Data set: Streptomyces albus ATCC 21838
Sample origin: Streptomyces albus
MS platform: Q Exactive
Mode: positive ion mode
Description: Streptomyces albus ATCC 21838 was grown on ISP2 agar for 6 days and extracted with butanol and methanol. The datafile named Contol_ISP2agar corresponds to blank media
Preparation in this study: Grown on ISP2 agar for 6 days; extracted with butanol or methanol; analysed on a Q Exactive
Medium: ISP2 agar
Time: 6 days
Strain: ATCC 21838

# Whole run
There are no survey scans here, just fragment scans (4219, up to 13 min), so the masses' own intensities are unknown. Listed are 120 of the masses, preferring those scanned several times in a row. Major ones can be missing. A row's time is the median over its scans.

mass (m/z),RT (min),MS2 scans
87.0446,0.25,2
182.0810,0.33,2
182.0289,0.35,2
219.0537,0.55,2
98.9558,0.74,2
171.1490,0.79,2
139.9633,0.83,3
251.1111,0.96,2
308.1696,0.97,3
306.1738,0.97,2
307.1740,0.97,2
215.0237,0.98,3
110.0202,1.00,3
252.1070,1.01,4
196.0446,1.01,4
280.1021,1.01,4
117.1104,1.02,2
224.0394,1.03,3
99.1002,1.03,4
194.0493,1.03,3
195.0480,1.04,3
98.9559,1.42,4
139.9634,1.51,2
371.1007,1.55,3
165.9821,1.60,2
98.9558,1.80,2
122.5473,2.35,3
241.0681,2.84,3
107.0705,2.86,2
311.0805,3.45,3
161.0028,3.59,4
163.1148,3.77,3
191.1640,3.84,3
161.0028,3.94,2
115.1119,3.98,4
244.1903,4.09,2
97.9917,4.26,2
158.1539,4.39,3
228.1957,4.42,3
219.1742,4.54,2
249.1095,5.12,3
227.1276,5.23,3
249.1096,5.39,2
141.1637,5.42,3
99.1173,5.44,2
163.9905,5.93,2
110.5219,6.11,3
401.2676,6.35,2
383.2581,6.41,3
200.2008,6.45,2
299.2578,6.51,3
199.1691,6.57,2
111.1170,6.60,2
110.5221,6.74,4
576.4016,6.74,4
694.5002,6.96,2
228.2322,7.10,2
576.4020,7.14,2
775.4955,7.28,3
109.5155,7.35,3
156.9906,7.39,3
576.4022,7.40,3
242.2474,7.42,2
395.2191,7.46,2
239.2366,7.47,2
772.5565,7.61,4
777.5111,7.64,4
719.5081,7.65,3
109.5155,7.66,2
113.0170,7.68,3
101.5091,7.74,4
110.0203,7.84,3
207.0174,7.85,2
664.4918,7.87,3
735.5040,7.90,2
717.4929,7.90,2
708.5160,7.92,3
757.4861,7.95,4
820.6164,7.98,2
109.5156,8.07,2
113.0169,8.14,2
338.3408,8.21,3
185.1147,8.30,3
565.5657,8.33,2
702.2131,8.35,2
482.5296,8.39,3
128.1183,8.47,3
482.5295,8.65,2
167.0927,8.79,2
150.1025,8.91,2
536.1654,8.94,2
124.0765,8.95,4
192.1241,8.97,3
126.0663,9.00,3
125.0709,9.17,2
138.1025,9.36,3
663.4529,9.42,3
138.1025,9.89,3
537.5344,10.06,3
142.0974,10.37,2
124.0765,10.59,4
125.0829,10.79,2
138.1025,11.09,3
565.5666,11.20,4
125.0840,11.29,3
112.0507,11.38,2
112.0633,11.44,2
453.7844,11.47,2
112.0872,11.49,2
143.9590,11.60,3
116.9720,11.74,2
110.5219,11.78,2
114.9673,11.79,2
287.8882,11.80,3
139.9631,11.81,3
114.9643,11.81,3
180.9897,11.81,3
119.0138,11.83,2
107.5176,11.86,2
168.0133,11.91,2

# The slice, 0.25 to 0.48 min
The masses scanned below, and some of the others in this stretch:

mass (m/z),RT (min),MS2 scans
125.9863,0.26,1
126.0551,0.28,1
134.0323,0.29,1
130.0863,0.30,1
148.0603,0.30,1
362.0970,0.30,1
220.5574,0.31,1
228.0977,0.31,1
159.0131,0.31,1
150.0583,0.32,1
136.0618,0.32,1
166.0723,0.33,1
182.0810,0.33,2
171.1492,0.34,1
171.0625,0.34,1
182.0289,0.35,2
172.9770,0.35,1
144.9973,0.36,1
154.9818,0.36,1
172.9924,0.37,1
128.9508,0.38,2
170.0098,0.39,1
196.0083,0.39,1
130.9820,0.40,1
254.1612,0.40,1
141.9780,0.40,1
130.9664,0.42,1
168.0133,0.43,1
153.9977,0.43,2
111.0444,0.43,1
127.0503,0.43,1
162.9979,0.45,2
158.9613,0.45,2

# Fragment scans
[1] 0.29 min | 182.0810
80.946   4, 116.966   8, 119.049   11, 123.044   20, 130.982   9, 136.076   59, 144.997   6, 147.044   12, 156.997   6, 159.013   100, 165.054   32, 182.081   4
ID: [M+H]+ of C9H11NO3, probably Tyrosine, NC(Cc1ccc(O)cc1)C(=O)O. Class: Carboxylic acids and derivatives.
Candidates for C9H11NO3 [M+H]+, with the chance of each: Tyrosine, NC(Cc1ccc(O)cc1)C(=O)O (0.87); something else (0.13)

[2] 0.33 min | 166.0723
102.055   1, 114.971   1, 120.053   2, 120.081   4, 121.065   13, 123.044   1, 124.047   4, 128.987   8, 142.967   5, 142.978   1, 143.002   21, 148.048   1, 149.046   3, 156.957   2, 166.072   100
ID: Best ion formula, uncertain: C6H8N5O+. The call may need more than this one scan.

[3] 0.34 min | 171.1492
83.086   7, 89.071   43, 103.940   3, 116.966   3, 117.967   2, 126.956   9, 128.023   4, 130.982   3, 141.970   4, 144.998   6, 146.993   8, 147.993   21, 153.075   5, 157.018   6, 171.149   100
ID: C9H19N2O+; most likely C9H18N2O as [M+H]+. No structure assigned.

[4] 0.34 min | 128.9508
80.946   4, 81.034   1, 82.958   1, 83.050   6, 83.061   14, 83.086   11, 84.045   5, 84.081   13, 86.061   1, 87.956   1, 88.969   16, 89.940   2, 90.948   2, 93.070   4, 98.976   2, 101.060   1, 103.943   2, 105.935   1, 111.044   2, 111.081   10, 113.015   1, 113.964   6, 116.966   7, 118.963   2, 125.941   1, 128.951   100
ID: Unassigned.

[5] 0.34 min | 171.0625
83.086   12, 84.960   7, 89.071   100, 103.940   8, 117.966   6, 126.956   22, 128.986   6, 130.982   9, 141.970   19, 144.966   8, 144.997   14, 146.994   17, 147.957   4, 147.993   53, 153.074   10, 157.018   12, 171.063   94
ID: Unknown.

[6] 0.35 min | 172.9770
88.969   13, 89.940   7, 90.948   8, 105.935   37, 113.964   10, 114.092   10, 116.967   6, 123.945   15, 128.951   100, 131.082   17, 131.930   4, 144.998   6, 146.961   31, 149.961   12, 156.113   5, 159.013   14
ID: Reads as inorganic or metal-containing ion.

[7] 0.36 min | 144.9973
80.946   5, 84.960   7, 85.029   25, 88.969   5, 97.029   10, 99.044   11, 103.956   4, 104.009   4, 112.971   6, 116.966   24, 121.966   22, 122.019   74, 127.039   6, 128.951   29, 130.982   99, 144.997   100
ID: Losses from the precursor: C2H4 to 116.966. Small ions: 97.029 C5H5O2+, 85.029 C4H5O2+.

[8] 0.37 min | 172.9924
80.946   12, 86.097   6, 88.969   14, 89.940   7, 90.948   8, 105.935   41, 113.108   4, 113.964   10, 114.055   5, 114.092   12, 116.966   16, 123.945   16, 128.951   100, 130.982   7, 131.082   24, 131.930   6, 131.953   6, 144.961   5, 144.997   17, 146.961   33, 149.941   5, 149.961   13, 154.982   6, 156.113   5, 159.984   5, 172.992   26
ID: Reads as inorganic or metal-containing ion.

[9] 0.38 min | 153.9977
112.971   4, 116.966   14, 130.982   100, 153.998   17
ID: Reads as inorganic or metal-containing ion.

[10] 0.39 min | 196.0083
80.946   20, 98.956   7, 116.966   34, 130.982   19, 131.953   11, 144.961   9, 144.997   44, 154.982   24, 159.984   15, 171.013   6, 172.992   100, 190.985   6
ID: Reads as inorganic or metal-containing ion.

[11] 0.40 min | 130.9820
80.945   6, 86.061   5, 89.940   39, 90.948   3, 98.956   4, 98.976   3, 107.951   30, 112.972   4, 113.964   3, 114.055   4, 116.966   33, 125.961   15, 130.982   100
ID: Reads as inorganic or metal-containing ion.

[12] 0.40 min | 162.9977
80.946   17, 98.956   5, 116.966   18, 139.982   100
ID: Reads as inorganic or metal-containing ion.

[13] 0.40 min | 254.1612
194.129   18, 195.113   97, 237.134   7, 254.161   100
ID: [M+H]+ of C11H19N5O2; a weak lead is Verpacamide A, NC(N)=NCCCC1NC(=O)C2CCCN2C1=O or something close to it. Class: Carboxylic acids and derivatives.

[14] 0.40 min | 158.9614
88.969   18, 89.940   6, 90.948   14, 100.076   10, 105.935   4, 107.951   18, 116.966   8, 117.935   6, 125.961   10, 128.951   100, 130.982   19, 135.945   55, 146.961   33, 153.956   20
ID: Reads as salt cluster ion.

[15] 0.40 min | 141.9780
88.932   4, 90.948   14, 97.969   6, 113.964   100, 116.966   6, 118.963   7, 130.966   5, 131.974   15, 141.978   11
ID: Reads as inorganic or metal-containing ion.

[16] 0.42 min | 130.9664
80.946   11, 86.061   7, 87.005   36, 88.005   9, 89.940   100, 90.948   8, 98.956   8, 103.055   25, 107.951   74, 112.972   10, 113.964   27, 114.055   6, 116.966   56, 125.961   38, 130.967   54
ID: Reads as inorganic or metal-containing ion.

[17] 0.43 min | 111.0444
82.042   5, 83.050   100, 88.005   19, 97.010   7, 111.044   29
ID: C6H7O2+; most likely C6H6O2 as [M+H]+. No structure assigned.
Candidates for C6H6O2 [M+H]+, with the chance of each: Hydroquinone, Oc1ccc(O)cc1 (0.09); Resorcinol, Oc1cccc(O)c1 (0.06); Catechol, Oc1ccccc1O (0.06); 5-Methylfurfural, Cc1ccc(C=O)o1 (0.04); something else (0.75)

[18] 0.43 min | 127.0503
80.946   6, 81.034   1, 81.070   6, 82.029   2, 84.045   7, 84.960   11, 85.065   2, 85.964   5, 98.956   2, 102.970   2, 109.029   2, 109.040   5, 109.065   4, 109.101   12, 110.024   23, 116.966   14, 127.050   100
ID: C5H7N2O2+; most likely C5H6N2O2 as [M+H]+. No structure assigned.

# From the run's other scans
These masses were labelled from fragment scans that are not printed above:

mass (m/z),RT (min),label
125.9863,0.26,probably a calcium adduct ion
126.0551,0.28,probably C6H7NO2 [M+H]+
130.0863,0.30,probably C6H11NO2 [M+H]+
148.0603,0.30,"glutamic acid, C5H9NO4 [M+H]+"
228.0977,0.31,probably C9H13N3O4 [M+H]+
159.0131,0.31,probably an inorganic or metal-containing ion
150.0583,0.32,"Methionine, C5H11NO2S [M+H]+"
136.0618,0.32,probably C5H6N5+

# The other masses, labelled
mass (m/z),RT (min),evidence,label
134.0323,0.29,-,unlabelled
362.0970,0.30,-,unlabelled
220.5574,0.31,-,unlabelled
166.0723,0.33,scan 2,tentatively C6H8N5O+
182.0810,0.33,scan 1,"likely Tyrosine, C9H11NO3 [M+H]+"
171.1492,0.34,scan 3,probably C9H18N2O [M+H]+
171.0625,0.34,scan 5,unlabelled
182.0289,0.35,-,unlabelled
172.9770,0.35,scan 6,probably an inorganic or metal-containing ion
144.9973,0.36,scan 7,unlabelled
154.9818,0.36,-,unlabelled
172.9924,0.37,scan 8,probably an inorganic or metal-containing ion
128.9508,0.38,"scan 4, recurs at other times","unlabelled (perhaps background, or a peak's tail)"
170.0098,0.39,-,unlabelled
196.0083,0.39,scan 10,probably an inorganic or metal-containing ion
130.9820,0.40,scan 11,probably an inorganic or metal-containing ion
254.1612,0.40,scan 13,"tentatively Verpacamide A or an isomer, C11H19N5O2 [M+H]+"
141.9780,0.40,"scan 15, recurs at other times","probably an inorganic or metal-containing ion (perhaps background, or a peak's tail)"
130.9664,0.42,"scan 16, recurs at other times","probably an inorganic or metal-containing ion (perhaps background, or a peak's tail)"
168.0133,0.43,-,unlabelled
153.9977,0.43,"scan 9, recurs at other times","probably an inorganic or metal-containing ion (perhaps background, or a peak's tail)"
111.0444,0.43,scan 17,probably C6H6O2 [M+H]+
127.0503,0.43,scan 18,probably C5H6N2O2 [M+H]+
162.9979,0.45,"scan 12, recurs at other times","probably an inorganic or metal-containing ion (perhaps background, or a peak's tail)"
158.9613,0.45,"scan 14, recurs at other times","probably a salt cluster ion (perhaps background, or a peak's tail)"